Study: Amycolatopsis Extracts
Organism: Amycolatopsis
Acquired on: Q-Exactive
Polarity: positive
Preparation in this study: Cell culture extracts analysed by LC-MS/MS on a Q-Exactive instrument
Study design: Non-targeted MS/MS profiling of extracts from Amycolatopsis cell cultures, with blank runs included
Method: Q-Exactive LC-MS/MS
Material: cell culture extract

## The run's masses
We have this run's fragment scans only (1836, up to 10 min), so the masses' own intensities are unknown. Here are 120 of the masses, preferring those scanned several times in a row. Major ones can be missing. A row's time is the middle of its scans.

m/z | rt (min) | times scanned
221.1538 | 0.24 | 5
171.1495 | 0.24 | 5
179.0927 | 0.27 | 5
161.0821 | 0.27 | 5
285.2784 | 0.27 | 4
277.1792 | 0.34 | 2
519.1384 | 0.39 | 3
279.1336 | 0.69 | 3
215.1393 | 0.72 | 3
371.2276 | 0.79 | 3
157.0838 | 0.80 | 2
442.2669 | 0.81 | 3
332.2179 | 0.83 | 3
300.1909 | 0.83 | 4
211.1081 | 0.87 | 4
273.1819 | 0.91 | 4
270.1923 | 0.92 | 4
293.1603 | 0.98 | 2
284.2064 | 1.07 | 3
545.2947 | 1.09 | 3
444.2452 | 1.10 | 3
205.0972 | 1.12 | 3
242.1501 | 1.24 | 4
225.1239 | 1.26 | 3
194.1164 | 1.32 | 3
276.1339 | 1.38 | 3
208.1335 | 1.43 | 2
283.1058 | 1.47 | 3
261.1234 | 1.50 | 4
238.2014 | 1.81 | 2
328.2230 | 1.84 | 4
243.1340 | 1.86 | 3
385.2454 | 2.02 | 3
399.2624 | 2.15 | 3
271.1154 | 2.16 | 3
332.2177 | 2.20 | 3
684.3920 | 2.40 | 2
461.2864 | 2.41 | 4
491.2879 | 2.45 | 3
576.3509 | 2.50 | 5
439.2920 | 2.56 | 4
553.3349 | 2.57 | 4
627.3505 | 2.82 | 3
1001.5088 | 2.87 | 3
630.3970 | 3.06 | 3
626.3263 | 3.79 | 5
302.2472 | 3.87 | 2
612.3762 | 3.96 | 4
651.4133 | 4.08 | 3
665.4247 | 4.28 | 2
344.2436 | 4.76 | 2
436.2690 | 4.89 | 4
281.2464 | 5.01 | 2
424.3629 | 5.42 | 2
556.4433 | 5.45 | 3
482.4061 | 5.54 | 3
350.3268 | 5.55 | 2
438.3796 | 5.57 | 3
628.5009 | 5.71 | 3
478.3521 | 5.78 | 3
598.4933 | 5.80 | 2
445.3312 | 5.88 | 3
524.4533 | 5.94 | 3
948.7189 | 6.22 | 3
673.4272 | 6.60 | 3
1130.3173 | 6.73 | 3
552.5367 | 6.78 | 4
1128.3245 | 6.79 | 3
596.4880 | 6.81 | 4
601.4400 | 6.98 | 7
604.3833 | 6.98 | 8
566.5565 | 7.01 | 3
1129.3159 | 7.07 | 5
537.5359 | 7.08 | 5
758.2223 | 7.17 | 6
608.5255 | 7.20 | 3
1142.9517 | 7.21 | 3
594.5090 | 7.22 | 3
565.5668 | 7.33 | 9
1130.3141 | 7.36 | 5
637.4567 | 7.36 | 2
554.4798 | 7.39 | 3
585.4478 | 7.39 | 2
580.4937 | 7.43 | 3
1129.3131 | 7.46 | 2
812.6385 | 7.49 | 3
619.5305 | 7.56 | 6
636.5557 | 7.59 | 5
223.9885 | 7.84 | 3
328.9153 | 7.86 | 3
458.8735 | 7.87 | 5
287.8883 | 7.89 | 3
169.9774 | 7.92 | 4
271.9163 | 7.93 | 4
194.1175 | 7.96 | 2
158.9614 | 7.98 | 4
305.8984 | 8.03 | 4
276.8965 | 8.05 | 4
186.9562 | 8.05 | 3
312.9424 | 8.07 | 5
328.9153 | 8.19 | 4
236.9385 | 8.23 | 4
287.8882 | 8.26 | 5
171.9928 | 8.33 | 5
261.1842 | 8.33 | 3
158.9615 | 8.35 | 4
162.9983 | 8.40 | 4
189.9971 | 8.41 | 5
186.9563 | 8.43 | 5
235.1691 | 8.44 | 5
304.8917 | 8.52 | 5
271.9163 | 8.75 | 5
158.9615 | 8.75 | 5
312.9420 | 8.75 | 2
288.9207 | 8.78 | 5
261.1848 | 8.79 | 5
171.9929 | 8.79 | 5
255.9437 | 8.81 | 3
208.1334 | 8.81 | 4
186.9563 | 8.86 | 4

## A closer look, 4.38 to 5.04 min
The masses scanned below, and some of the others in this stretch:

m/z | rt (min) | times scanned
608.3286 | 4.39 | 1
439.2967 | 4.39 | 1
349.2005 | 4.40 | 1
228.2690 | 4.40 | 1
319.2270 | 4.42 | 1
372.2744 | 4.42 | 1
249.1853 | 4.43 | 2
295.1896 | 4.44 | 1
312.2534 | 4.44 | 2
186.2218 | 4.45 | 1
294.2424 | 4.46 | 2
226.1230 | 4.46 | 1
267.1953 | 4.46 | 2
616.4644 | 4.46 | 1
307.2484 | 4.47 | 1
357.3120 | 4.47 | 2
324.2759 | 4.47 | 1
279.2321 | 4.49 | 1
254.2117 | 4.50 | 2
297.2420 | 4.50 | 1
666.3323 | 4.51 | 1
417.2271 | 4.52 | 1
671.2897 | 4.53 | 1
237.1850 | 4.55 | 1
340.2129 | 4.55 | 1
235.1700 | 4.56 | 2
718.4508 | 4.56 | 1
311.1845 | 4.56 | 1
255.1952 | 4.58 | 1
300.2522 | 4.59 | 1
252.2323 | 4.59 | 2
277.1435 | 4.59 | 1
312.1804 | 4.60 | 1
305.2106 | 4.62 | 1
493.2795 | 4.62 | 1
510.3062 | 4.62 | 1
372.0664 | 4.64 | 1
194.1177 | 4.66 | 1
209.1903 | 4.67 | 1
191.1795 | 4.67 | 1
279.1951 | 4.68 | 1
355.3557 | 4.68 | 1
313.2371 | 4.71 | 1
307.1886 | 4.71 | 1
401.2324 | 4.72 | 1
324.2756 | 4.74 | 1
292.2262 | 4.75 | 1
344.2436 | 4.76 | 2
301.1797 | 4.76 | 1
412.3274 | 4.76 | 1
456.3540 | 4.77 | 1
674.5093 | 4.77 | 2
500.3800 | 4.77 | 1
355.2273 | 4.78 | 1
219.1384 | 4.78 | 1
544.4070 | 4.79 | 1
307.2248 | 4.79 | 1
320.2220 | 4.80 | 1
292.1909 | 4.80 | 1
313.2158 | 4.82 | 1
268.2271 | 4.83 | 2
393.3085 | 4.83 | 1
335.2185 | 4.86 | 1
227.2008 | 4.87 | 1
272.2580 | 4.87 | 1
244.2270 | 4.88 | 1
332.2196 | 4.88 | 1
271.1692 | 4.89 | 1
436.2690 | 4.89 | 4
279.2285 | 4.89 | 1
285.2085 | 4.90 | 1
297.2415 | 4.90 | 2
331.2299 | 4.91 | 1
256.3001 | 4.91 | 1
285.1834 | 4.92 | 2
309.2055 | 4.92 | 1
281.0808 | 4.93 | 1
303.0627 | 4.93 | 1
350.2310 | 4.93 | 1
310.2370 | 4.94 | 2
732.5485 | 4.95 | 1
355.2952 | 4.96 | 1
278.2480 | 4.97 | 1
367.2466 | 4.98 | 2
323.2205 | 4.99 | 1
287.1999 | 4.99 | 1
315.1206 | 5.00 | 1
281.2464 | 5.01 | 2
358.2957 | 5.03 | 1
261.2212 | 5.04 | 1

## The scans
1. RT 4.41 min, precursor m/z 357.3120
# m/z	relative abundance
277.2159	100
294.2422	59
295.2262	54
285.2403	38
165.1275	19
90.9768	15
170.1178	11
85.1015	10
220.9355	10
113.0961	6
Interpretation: Fragments with one fitting formula: 170.1178 C9H16NO2+, 165.1275 C11H17O+, 113.0961 C7H13O+, 85.1015 C6H13+. Formula: undetermined. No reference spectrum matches.

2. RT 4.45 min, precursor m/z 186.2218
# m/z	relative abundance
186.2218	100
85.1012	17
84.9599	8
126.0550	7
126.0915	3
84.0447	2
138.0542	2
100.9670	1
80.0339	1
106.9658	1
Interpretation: The ion is C12H28N+.

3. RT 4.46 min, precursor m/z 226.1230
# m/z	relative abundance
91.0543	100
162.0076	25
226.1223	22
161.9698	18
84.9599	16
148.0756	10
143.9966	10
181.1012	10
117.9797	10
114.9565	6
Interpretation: C15H16NO+; most likely C15H15NO as [M+H]+. No structure assigned.
Fragment ions: 91.0543 C7H7+ (loss of C8H9NO) | 148.0756 C9H10NO+ (loss of C6H6) | 181.1012 C14H13+ (loss of CH3NO) | 226.1223 C15H16NO+ (precursor)
Candidates for C15H15NO [M+H]+, with the chance of each: 35% N-Benzyl-2-phenylacetamide, O=C(Cc1ccccc1)NCc1ccccc1 | 4% N,N-dibenzylformamide, O=CN(Cc1ccccc1)Cc1ccccc1 | 61% something else

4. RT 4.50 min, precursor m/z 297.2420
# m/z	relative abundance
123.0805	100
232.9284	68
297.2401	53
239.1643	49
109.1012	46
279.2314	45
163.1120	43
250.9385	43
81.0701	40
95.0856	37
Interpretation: Precursor loses H2O to 279.2314. Fragments with one fitting formula: 123.0805 C8H11O+, 109.1012 C8H13+, 95.0856 C7H11+, 81.0701 C6H9+. Formula: undetermined. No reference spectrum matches.

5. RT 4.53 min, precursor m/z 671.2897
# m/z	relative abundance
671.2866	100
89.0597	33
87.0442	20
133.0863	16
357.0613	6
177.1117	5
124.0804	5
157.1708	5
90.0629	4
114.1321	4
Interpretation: C30H48NaO15+; most likely C30H48O15 as [M+Na]+. No structure assigned. Another ion of the same compound would help confirm this.
Fragment ions: 87.0442 C4H7O2+ | 89.0597 C4H9O2+ | 133.0863 C6H13O3+ | 177.1117 C8H17O4+ | 357.0613 C18H13O8+ | 671.2866 C30H48NaO15+ (precursor)

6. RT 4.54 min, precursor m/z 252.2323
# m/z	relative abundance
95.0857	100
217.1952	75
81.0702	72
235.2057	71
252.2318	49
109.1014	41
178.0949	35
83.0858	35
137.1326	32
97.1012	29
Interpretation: C16H30NO+; most likely C16H29NO as [M+H]+. No structure assigned.
Fragment ions: 81.0702 C6H9+ (loss of C10H21NO) | 83.0858 C6H11+ (loss of C10H19NO) | 95.0857 C7H11+ (loss of C9H19NO) | 97.1012 C7H13+ (loss of C9H17NO) | 109.1014 C8H13+ (loss of C8H17NO) | 137.1326 C10H17+ (loss of C6H13NO) | 217.1952 C16H25+ (loss of H2O + NH3) | 235.2057 C16H27O+ (loss of NH3) | 252.2318 C16H30NO+ (precursor)

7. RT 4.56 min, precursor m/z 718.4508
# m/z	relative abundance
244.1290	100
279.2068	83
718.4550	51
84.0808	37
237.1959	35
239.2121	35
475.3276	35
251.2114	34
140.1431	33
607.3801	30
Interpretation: Fragments with one fitting formula: 140.1431 C9H18N+, 84.0808 C5H10N+. Formula: undetermined. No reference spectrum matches.

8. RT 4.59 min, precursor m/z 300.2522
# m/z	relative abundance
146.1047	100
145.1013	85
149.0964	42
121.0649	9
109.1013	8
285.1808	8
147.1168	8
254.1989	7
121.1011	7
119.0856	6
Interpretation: Fragments with one fitting formula: 109.1013 C8H13+. Formula: undetermined. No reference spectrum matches.

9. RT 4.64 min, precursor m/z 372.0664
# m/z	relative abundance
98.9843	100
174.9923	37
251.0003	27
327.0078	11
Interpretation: Precursor loses C2H7N to 327.0078. Candidate ion formulas, none certain: C9H20NNaO11P+, score 0.52. If right, neutral C9H20NO11P, [M+Na]+. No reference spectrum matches.

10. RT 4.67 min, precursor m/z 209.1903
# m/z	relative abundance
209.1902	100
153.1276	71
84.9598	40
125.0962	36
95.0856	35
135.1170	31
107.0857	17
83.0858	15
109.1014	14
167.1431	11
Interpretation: The ion is C14H25O+.
Fragment ions: 83.0858 C6H11+ (loss of C8H14O) | 95.0856 C7H11+ (loss of C7H14O) | 107.0857 C8H11+ (loss of C6H14O) | 109.1014 C8H13+ (loss of C6H12O) | 125.0962 C8H13O+ (loss of C6H12) | 135.1170 C10H15+ (loss of C4H10O) | 153.1276 C10H17O+ (loss of C4H8) | 167.1431 C11H19O+ (loss of C3H6) | 209.1902 C14H25O+ (precursor)

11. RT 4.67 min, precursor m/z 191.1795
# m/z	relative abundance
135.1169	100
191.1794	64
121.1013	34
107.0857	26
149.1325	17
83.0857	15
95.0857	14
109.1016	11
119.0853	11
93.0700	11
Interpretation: The ion is C14H23+.
Fragment ions: 83.0857 C6H11+ (loss of C8H12) | 93.0700 C7H9+ (loss of C7H14) | 95.0857 C7H11+ (loss of C7H12) | 107.0857 C8H11+ (loss of C6H12) | 109.1016 C8H13+ (loss of C6H10) | 119.0853 C9H11+ (loss of C5H12) | 121.1013 C9H13+ (loss of C5H10) | 135.1169 C10H15+ (loss of C4H8) | 149.1325 C11H17+ (loss of C3H6) | 191.1794 C14H23+ (precursor)

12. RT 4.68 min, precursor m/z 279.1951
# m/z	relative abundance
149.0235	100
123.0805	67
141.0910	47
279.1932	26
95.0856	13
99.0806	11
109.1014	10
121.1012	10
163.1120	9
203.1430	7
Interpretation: The ion is C17H27O3+.
Fragment ions: 95.0856 C7H11+ (loss of C10H16O3) | 99.0806 C6H11O+ (loss of C11H16O2) | 109.1014 C8H13+ (loss of C9H14O3) | 121.1012 C9H13+ (loss of C8H14O3) | 123.0805 C8H11O+ (loss of C9H16O2) | 141.0910 C8H13O2+ (loss of C9H14O) | 163.1120 C11H15O+ (loss of C6H12O2) | 203.1430 C14H19O+ (loss of C3H8O2) | 279.1932 C17H27O3+ (precursor)

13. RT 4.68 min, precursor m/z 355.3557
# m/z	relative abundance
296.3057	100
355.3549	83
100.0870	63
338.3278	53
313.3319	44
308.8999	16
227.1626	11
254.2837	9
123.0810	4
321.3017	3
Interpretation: C19H43N6+; most likely C19H42N6 as [M+H]+. No structure assigned.
Fragment ions: 100.0870 C4H10N3+ | 296.3057 C18H38N3+ (loss of CH5N3) | 313.3319 C18H41N4+ (loss of CH2N2) | 338.3278 C19H40N5+ (loss of NH3) | 355.3549 C19H43N6+ (precursor)
Candidates for C19H42N6 [M+H]+, with the chance of each: 12% NC(N)=NCCCCCCCCCCCCCCCCCN=C(N)N (in silico) | 88% something else

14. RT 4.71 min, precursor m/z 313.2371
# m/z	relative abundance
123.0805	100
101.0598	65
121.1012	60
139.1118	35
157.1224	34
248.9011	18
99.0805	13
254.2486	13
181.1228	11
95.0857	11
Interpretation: Ion formula probably C18H33O4+.
Fragment ions: 95.0857 C7H11+ | 99.0805 C6H11O+ | 101.0598 C5H9O2+ | 121.1012 C9H13+ (loss of C9H20O4) | 123.0805 C8H11O+ (loss of C10H22O3) | 139.1118 C9H15O+ (loss of C9H18O3) | 157.1224 C9H17O2+ (loss of C9H16O2) | 181.1228 C11H17O2+ (loss of C7H16O2)

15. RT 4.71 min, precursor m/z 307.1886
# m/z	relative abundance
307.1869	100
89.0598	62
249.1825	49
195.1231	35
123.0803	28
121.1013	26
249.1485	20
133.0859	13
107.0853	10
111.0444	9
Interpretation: Ion formula probably C16H28NaO4+. This spectrum alone may not be enough to confirm it.
Fragment ions: 107.0853 C8H11+ | 111.0444 C6H7O2+ (loss of C10H21NaO2) | 121.1013 C9H13+ (loss of C7H15NaO4) | 123.0803 C8H11O+ (loss of C8H17NaO3) | 249.1825 C14H26NaO2+ (loss of C2H2O2) | 307.1869 C16H28NaO4+ (precursor)

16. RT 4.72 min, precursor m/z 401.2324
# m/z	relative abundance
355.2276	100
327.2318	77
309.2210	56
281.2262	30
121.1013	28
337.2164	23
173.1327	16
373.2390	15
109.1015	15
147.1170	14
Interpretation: The ion is C24H33O5+.
Fragment ions: 109.1015 C8H13+ | 121.1013 C9H13+ | 147.1170 C11H15+ | 173.1327 C13H17+ | 281.2262 C21H29+ (loss of C3H4O5) | 309.2210 C22H29O+ (loss of C2H4O4) | 327.2318 C22H31O2+ (loss of C2H2O3) | 337.2164 C23H29O2+ (loss of CH2O2 + H2O) | 355.2276 C23H31O3+ (loss of CH2O2) | 373.2390 C23H33O4+ (loss of CO)

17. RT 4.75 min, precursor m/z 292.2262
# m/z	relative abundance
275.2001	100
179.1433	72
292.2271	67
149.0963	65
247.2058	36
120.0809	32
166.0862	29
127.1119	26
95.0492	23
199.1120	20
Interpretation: Ion formula probably C18H30NO2+.
Fragment ions: 95.0492 C6H7O+ (loss of C12H23NO) | 120.0809 C8H10N+ (loss of C10H20O2) | 127.1119 C8H15O+ (loss of C10H15NO) | 149.0963 C10H13O+ (loss of C8H17NO) | 166.0862 C9H12NO2+ (loss of C9H18) | 179.1433 C12H19O+ (loss of C6H11NO) | 247.2058 C17H27O+ (loss of CH3NO) | 275.2001 C18H27O2+ (loss of NH3) | 292.2271 C18H30NO2+ (precursor)

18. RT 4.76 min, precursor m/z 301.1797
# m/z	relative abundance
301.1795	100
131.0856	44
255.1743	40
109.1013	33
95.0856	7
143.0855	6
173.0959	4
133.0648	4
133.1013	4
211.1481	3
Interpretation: The ion is C19H25O3+. Likely class: Prenol lipids.
Fragment ions: 95.0856 C7H11+ | 109.1013 C8H13+ (loss of C11H12O3) | 131.0856 C10H11+ (loss of C9H14O3) | 133.0648 C9H9O+ (loss of C10H16O2) | 133.1013 C10H13+ (loss of C9H12O3) | 143.0855 C11H11+ (loss of C8H14O3) | 173.0959 C12H13O+ (loss of C7H12O2) | 211.1481 C16H19+ (loss of C3H6O3) | 255.1743 C18H23O+ (loss of CH2O2) | 301.1795 C19H25O3+ (precursor)

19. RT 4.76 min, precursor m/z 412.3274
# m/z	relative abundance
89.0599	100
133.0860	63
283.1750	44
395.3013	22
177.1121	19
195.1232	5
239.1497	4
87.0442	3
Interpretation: C20H46NO7+; most likely C20H42O7 as [M+NH4]+. No structure assigned. Likely class: Organooxygen compounds.
Fragment ions: 89.0599 C4H9O2+ | 133.0860 C6H13O3+ | 177.1121 C8H17O4+ | 195.1232 C8H19O5+ | 239.1497 C10H23O6+ (loss of C10H23NO) | 283.1750 C12H27O7+ (loss of C8H19N) | 395.3013 C20H43O7+ (loss of NH3)
Candidates for C20H42O7 [M+NH4]+, with the chance of each: 38% CCCCCCCCOCCOCCOCCOCCOCCOCCO | 4% CCCCC(CC)COCCOCCOCCOCCOCCOCCO | 58% something else

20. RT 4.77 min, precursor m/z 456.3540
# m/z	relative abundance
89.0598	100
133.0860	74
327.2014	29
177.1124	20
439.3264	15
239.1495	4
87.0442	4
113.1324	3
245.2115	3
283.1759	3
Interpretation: C22H50NO8+; most likely C22H46O8 as [M+NH4]+. No structure assigned. Likely class: Organooxygen compounds.
Fragment ions: 89.0598 C4H9O2+ | 133.0860 C6H13O3+ | 177.1124 C8H17O4+ | 239.1495 C10H23O6+ | 327.2014 C14H31O8+ (loss of C8H19N) | 439.3264 C22H47O8+ (loss of NH3)
Candidates for C22H46O8 [M+NH4]+, with the chance of each: 47% CCCCCCCCOCCOCCOCCOCCOCCOCCOCCO | 9% CCCCC(CC)COCCOCCOCCOCCOCCOCCOCCO | 44% something else

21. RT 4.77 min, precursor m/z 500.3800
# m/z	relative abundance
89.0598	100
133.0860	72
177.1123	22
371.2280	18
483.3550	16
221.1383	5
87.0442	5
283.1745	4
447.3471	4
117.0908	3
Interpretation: C24H54NO9+; most likely C24H50O9 as [M+NH4]+. No structure assigned.
Fragment ions: 87.0442 C4H7O2+ | 89.0598 C4H9O2+ | 133.0860 C6H13O3+ | 177.1123 C8H17O4+ | 221.1383 C10H21O5+ | 283.1745 C12H27O7+ | 371.2280 C16H35O9+ (loss of C8H19N) | 483.3550 C24H51O9+ (loss of NH3)
Candidates for C24H50O9 [M+NH4]+, with the chance of each: 47% CCCCCCCCOCCOCCOCCOCCOCCOCCOCCOCCO | 5% CCCCC(CC)COCCOCCOCCOCCOCCOCCOCCOCCO | 48% something else

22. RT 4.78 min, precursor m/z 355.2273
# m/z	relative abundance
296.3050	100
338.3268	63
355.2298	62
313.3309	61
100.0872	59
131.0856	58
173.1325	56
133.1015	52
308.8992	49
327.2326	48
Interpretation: Precursor loses CO to 327.2326. Fragments with one fitting formula: 173.1325 C13H17+, 133.1015 C10H13+, 131.0856 C10H11+. Formula: undetermined. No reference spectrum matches.

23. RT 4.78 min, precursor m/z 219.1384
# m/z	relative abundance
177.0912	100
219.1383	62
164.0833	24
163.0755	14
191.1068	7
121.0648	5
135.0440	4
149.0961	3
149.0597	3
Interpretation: The ion is C14H19O2+.
Fragment ions: 121.0648 C8H9O+ (loss of C6H10O) | 163.0755 C10H11O2+ (loss of C4H8) | 164.0833 C10H12O2+• | 177.0912 C11H13O2+ (loss of C3H6) | 191.1068 C12H15O2+ (loss of C2H4) | 219.1383 C14H19O2+ (precursor)
Candidates for C14H18O2 [M+H]+, with the chance of each: 12% 2,2,7,7-tetramethyl-3,6-dihydrofuro[3,2-g][1]benzofuran, CC1(C)Cc2ccc3c(c2O1)OC(C)(C)C3 | 5% 3,8-dimethyl-2,3,4,7,8,9-hexahydropyrano[2,3-g]chromene, CC1COc2cc3c(cc2C1)OCC(C)C3 | 4% 2,2-dimethyl-7-(2-methylprop-2-enoxy)-3H-1-benzofuran, C=C(C)COc1cccc2c1OC(C)(C)C2 | 79% something else

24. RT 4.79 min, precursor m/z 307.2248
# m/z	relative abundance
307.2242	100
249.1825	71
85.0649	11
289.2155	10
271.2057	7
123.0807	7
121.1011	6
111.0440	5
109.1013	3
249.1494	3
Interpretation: Ion formula probably C17H32NaO3+.
Fragment ions: 85.0649 C5H9O+ | 109.1013 C8H13+ (loss of C9H19NaO3) | 111.0440 C6H7O2+ | 121.1011 C9H13+ | 123.0807 C8H11O+ | 249.1825 C14H26NaO2+ (loss of C3H6O) | 307.2242 C17H32NaO3+ (precursor)

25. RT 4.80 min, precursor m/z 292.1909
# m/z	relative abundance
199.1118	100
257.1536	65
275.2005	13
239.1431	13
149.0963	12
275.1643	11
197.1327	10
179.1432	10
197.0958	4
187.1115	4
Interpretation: The ion is C17H26NO3+.
Fragment ions: 149.0963 C10H13O+ (loss of C7H13NO2) | 179.1432 C12H19O+ (loss of C5H7NO2) | 197.0958 C14H13O+ | 197.1327 C15H17+ | 199.1118 C14H15O+ | 239.1431 C17H19O+ (loss of 2 H2O + NH3) | 257.1536 C17H21O2+ (loss of H2O + NH3) | 275.1643 C17H23O3+ (loss of NH3)

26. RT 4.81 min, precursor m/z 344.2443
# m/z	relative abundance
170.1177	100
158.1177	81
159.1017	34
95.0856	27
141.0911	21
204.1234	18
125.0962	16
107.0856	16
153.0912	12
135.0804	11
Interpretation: C18H34NO5+; most likely C18H33NO5 as [M+H]+. No structure assigned.
Fragment ions: 95.0856 C7H11+ | 107.0856 C8H11+ | 125.0962 C8H13O+ | 135.0804 C9H11O+ | 141.0911 C8H13O2+ | 153.0912 C9H13O2+ (loss of C9H21NO3) | 158.1177 C8H16NO2+ (loss of C10H18O3) | 159.1017 C8H15O3+ (loss of C10H19NO2) | 170.1177 C9H16NO2+ (loss of C9H18O3) | 204.1234 C9H18NO4+ (loss of C9H16O)
Candidates for C18H33NO5 [M+H]+, with the chance of each: 13% CCCCCCCCC(=O)OOC(=O)CCCCCCCC(N)=O (in silico) | 87% something else

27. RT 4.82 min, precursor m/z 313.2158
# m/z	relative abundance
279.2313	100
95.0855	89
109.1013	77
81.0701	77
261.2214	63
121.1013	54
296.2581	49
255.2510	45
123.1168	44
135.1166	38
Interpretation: C21H29O2+; most likely C21H28O2 as [M+H]+. No structure assigned.
Fragment ions: 81.0701 C6H9+ | 95.0855 C7H11+ | 109.1013 C8H13+ | 121.1013 C9H13+ (loss of C12H16O2) | 123.1168 C9H15+ (loss of C12H14O2) | 135.1166 C10H15+ (loss of C11H14O2)
Candidates for C21H28O2 [M+H]+, with the chance of each: 18% Avarone, CC1=CCCC2C1(C)CCC(C)C2(C)CC1=CC(=O)C=CC1=O | 82% something else

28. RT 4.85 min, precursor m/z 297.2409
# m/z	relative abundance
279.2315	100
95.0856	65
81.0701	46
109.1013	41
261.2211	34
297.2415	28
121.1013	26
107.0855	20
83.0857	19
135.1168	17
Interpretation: The ion is C18H33O3+.
Fragment ions: 81.0701 C6H9+ | 83.0857 C6H11+ | 95.0856 C7H11+ | 107.0855 C8H11+ (loss of C10H22O3) | 109.1013 C8H13+ (loss of C10H20O3) | 121.1013 C9H13+ (loss of C9H20O3) | 135.1168 C10H15+ (loss of C8H18O3) | 261.2211 C18H29O+ (loss of 2 H2O) | 279.2315 C18H31O2+ (loss of H2O) | 297.2415 C18H33O3+ (precursor)

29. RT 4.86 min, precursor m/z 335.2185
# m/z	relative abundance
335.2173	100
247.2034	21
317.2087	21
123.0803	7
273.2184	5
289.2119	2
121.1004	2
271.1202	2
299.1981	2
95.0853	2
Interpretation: Precursor loses H2O to 317.2087. Fragments with one fitting formula: 95.0853 C7H11+. Candidate ion formulas, none certain: C18H32NaO4+, score 0.15. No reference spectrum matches.

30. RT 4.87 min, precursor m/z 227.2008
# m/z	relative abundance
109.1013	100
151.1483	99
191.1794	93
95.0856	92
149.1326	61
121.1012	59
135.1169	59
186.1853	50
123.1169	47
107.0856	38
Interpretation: C14H27O2+; most likely C14H26O2 as [M+H]+. No structure assigned.
Fragment ions: 95.0856 C7H11+ (loss of C7H16O2) | 107.0856 C8H11+ | 109.1013 C8H13+ (loss of C6H14O2) | 121.1012 C9H13+ | 123.1169 C9H15+ (loss of C5H12O2) | 149.1326 C11H17+ | 151.1483 C11H19+ (loss of C3H8O2) | 191.1794 C14H23+ (loss of 2 H2O)

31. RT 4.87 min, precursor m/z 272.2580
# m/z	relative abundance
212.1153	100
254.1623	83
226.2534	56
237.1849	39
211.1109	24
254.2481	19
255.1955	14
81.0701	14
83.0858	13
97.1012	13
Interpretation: C16H34NO2+; most likely C16H33NO2 as [M+H]+. No structure assigned. Much of the strong signal is not assigned to this ion.

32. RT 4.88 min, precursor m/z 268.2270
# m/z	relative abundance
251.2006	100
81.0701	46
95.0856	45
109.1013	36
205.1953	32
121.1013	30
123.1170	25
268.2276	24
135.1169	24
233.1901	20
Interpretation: The ion is C16H30NO2+.
Fragment ions: 81.0701 C6H9+ (loss of C10H21NO2) | 95.0856 C7H11+ (loss of C9H19NO2) | 109.1013 C8H13+ (loss of C8H17NO2) | 121.1013 C9H13+ (loss of C7H17NO2) | 123.1170 C9H15+ (loss of C7H15NO2) | 135.1169 C10H15+ (loss of C6H15NO2) | 205.1953 C15H25+ (loss of CH5NO2) | 233.1901 C16H25O+ (loss of H2O + NH3) | 251.2006 C16H27O2+ (loss of NH3) | 268.2276 C16H30NO2+ (precursor)

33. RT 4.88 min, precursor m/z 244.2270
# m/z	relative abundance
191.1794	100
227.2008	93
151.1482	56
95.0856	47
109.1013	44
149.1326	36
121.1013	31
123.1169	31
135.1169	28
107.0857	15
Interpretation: Comes out with scan 30, and the two masses fit one molecule, C14H26O2, as [M+H]+ there and [M+NH4]+ here. The ion is then C14H30NO2+.
Fragment ions: 95.0856 C7H11+ | 107.0857 C8H11+ | 109.1013 C8H13+ | 121.1013 C9H13+ | 123.1169 C9H15+ | 149.1326 C11H17+ | 151.1482 C11H19+ | 191.1794 C14H23+ (loss of 2 H2O + NH3) | 227.2008 C14H27O2+ (loss of NH3)

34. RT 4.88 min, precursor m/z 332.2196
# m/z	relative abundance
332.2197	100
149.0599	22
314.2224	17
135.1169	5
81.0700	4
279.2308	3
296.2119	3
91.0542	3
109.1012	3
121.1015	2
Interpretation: A weak lead: FA 18:3;O2 amide, C18H31NO3, [M+Na]+. Another ion of the same compound would help confirm this.
Fragment ions: 81.0700 C6H9+ | 91.0542 C7H7+ | 109.1012 C8H13+ | 121.1015 C9H13+ | 135.1169 C10H15+ (loss of C8H16NNaO3) | 149.0599 C9H9O2+ | 279.2308 C18H31O2+ (loss of NNaO) | 332.2197 C18H31NNaO3+ (precursor)

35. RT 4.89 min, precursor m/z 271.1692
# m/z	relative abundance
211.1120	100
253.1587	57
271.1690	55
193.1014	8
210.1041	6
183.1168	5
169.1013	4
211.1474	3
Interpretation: C18H23O2+; most likely C18H22O2 as [M+H]+. No structure assigned.
Fragment ions: 183.1168 C14H15+ (loss of C4H8O2) | 193.1014 C15H13+ | 211.1120 C15H15O+ (loss of C3H8O) | 253.1587 C18H21O+ (loss of H2O) | 271.1690 C18H23O2+ (precursor)

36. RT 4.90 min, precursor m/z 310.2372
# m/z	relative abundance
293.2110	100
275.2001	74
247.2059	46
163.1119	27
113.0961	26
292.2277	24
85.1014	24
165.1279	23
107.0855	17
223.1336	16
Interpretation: Elutes with scan 34, and together they fit one molecule, C18H31NO3, as [M+Na]+ there and [M+H]+ here. The ion is then C18H32NO3+.
Fragment ions: 85.1014 C6H13+ | 107.0855 C8H11+ | 113.0961 C7H13O+ (loss of C11H19NO2) | 163.1119 C11H15O+ (loss of C7H17NO2) | 165.1279 C11H17O+ (loss of C7H15NO2) | 223.1336 C13H19O3+ (loss of C5H13N) | 247.2059 C17H27O+ (loss of CH5NO2) | 275.2001 C18H27O2+ (loss of H2O + NH3) | 292.2277 C18H30NO2+ (loss of H2O) | 293.2110 C18H29O3+ (loss of NH3)

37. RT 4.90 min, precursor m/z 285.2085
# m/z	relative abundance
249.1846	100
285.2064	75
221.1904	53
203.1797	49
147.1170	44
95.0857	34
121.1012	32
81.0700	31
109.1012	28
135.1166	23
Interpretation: Fragments with one fitting formula: 135.1166 C10H15+, 121.1012 C9H13+, 109.1012 C8H13+, 95.0857 C7H11+, 81.0700 C6H9+. Formula: undetermined. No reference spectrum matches.

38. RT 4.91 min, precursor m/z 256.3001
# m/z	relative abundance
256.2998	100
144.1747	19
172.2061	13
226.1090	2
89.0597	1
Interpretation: The ion is C17H38N+. Likely class: Organonitrogen compounds.
Fragment ions: 144.1747 C9H22N+ (loss of C8H16) | 172.2061 C11H26N+ (loss of C6H12) | 256.2998 C17H38N+ (precursor)

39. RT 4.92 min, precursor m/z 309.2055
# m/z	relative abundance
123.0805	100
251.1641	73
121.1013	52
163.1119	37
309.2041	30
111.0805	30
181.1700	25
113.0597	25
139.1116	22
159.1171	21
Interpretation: The ion is C18H29O4+.
Fragment ions: 111.0805 C7H11O+ (loss of C11H18O3) | 113.0597 C6H9O2+ (loss of C12H20O2) | 121.1013 C9H13+ (loss of C9H16O4) | 123.0805 C8H11O+ (loss of C10H18O3) | 139.1116 C9H15O+ (loss of C9H14O3) | 159.1171 C12H15+ (loss of C6H14O4) | 163.1119 C11H15O+ (loss of C7H14O3) | 251.1641 C15H23O3+ (loss of C3H6O) | 309.2041 C18H29O4+ (precursor)

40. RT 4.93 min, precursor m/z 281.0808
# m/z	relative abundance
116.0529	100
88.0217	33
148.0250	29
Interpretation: Likely S-(diethylcarbamothioylsulfanyl) N,N-diethylcarbamothioate, CCN(CC)C(=O)SSC(=S)N(CC)CC (C10H20N2OS3, [M+H]+).
Fragment ions: 88.0217 C3H6NS+ (loss of C7H15NOS2) | 116.0529 C5H10NS+ (loss of C5H11NOS2) | 148.0250 C5H10NS2+ (loss of C5H11NOS)
Candidates for C10H20N2OS3 [M+H]+, with the chance of each: 73% S-(diethylcarbamothioylsulfanyl) N,N-diethylcarbamothioate, CCN(CC)C(=O)SSC(=S)N(CC)CC | 27% something else

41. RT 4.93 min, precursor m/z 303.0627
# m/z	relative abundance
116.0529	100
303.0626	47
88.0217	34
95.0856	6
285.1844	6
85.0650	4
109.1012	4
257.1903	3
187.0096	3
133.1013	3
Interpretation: Comes out with scan 40, and together they fit one molecule, C10H20N2OS3, as [M+H]+ there and [M+Na]+ here. [M+Na]+ of C10H20N2OS3; best candidate, uncertain: S-(diethylcarbamothioylsulfanyl) N,N-diethylcarbamothioate, CCN(CC)C(=O)SSC(=S)N(CC)CC. Another ion of the same compound would help confirm this.
Fragment ions: 85.0650 C5H9O+ | 88.0217 C3H6NS+ | 95.0856 C7H11+ | 116.0529 C5H10NS+ (loss of C5H10NNaOS2) | 303.0626 C10H20N2NaOS3+ (precursor)

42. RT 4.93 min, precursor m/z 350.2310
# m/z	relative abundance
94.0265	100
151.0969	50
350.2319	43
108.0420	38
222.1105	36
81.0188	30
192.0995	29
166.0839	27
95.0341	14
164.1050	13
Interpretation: C18H33NNaO4+; most likely C18H33NO4 as [M+Na]+. No structure assigned.
Fragment ions: 94.0265 C3H5NNaO+ | 95.0341 C2H7O4+ | 108.0420 C4H7NNaO+ | 151.0969 C6H15O4+ (loss of C12H18NNa) | 164.1050 C8H15NNaO+ (loss of C10H18O3) | 166.0839 C7H13NNaO2+ (loss of C11H20O2) | 192.0995 C9H15NNaO2+ (loss of C9H18O2) | 222.1105 C10H17NNaO3+ (loss of C8H16O) | 350.2319 C18H33NNaO4+ (precursor)

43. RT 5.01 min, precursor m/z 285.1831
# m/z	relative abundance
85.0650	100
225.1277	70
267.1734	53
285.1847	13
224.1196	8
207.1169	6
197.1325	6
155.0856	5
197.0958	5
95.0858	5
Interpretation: The ion is C19H25O2+.
Fragment ions: 85.0650 C5H9O+ | 95.0858 C7H11+ (loss of C12H14O2) | 155.0856 C12H11+ (loss of C7H14O2) | 197.0958 C14H13O+ (loss of C5H12O) | 197.1325 C15H17+ (loss of C4H8O2) | 207.1169 C16H15+ | 225.1277 C16H17O+ (loss of C3H8O) | 267.1734 C19H23O+ (loss of H2O) | 285.1847 C19H25O2+ (precursor)

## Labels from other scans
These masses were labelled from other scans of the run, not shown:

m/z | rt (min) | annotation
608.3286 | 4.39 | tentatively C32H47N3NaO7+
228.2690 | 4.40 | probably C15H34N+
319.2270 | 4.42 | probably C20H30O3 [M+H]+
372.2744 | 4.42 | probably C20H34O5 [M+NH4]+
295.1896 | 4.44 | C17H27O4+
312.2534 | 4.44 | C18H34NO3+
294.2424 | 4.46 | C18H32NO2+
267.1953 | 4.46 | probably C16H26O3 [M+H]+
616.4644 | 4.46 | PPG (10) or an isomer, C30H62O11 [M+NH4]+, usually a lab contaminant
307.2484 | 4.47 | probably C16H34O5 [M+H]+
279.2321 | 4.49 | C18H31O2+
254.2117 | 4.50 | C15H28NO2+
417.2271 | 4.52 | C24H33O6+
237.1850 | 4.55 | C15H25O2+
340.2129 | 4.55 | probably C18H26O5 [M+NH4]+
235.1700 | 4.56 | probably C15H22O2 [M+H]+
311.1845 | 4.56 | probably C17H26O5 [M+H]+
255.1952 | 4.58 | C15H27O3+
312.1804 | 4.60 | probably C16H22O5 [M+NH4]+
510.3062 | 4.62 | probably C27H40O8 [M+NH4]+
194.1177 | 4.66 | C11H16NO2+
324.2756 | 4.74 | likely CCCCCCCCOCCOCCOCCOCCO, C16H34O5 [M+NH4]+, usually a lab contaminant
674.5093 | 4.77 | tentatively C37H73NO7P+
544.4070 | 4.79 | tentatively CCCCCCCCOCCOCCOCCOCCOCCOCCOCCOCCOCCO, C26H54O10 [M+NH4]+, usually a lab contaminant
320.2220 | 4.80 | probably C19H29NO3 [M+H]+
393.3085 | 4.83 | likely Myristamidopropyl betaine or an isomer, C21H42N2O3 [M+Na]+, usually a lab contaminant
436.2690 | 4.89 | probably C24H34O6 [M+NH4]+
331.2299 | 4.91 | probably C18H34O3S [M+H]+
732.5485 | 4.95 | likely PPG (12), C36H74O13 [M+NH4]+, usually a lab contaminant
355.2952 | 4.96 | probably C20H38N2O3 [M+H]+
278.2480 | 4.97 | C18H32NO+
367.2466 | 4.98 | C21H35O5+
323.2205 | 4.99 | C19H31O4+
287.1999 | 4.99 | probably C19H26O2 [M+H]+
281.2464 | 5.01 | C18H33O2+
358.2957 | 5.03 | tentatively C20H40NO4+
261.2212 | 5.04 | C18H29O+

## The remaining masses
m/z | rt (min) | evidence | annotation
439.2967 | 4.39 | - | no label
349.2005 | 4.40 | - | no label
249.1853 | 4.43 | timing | probably [M+H-H2O]+ of the molecule that gives 267.1953 (C16H26O3)
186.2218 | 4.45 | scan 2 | probably C12H28N+
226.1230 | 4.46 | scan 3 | probably C15H15NO [M+H]+
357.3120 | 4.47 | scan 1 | no label
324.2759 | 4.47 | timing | probably [M+NH4]+ of the molecule that gives 307.2484 (C16H34O5)
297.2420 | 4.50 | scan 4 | no label
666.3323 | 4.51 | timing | probably [M+NH4]+ of the molecule that gives 671.2897 (C30H48O15)
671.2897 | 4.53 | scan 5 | probably C30H48O15 [M+Na]+
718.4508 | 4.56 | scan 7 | no label
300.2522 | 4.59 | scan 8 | no label
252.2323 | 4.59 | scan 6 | probably C16H29NO [M+H]+
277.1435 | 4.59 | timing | probably [M+H-H2O]+ of the molecule that gives 312.1804 (C16H22O5)
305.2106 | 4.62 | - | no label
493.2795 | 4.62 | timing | probably [M+H]+ of the molecule that gives 510.3062 (C27H40O8)
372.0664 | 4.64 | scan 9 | no label
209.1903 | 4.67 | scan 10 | C14H25O+
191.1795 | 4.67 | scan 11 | C14H23+
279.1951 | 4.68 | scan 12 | C17H27O3+
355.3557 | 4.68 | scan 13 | probably C19H42N6 [M+H]+
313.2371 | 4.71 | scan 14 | tentatively C18H33O4+
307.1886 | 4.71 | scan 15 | tentatively C16H28NaO4+
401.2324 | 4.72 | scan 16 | C24H33O5+
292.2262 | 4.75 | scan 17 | tentatively C18H30NO2+
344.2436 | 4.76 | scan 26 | probably C18H33NO5 [M+H]+
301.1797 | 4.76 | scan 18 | C19H25O3+
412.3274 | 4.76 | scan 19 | probably C20H42O7 [M+NH4]+
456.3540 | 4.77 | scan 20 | probably C22H46O8 [M+NH4]+
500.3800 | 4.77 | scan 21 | probably C24H50O9 [M+NH4]+
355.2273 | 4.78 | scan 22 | no label
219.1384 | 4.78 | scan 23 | C14H19O2+
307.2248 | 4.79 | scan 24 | tentatively C17H32NaO3+
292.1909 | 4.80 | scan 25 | C17H26NO3+
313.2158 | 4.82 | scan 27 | probably C21H28O2 [M+H]+
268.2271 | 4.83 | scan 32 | C16H30NO2+
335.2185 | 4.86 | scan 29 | no label
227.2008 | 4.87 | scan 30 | probably C14H26O2 [M+H]+
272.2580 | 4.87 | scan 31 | probably C16H33NO2 [M+H]+ (the spectrum may be mixed)
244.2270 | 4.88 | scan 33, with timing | probably [M+NH4]+ of the molecule that gives 227.2008 (C14H26O2)
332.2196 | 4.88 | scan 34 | tentatively FA 18:3;O2 amide, C18H31NO3 [M+Na]+
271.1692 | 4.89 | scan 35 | probably C18H22O2 [M+H]+
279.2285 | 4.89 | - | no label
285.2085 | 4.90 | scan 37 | no label
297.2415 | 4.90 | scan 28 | C18H33O3+
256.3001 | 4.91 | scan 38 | C17H38N+
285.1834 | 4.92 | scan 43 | C19H25O2+
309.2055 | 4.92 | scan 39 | C18H29O4+
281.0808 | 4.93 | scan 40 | likely S-(diethylcarbamothioylsulfanyl) N,N-diethylcarbamothioate, C10H20N2OS3 [M+H]+, usually a lab contaminant
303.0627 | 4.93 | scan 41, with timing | probably [M+Na]+ of the molecule that gives 281.0808 (C10H20N2OS3), usually a lab contaminant
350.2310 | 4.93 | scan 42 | probably C18H33NO4 [M+Na]+
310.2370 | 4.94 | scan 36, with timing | probably [M+H]+ of the molecule that gives 332.2196 (tentatively FA 18:3;O2 amide)
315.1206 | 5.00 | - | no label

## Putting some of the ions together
- At 4.46 min, 2 masses probably come from one molecule, C16H26O3: 267.1953 [M+H]+ and 249.1853 [M+H-H2O]+.
- At 4.47 min, 2 masses probably come from one molecule, C16H34O5: 307.2484 [M+H]+ and 324.2759 [M+NH4]+.
- At 4.53 min, 2 masses probably come from one molecule, C30H48O15: 671.2897 [M+Na]+ and 666.3323 [M+NH4]+.
- At 4.60 min, 2 masses probably come from one molecule, C16H22O5: 312.1804 [M+NH4]+ and 277.1435 [M+H-H2O]+.
- At 4.62 min, 2 masses probably come from one molecule, C27H40O8: 510.3062 [M+NH4]+ and 493.2795 [M+H]+.
- At 4.87 min, 2 masses probably come from one molecule, C14H26O2: 227.2008 [M+H]+ and 244.2270 [M+NH4]+.
- At 4.88 min, 2 masses probably come from one molecule, tentatively FA 18:3;O2 amide (C18H31NO3): 332.2196 [M+Na]+ and 310.2370 [M+H]+.
- At 4.93 min, 2 masses probably come from one molecule, likely S-(diethylcarbamothioylsulfanyl) N,N-diethylcarbamothioate (C10H20N2OS3), usually a lab contaminant: 281.0808 [M+H]+ and 303.0627 [M+Na]+.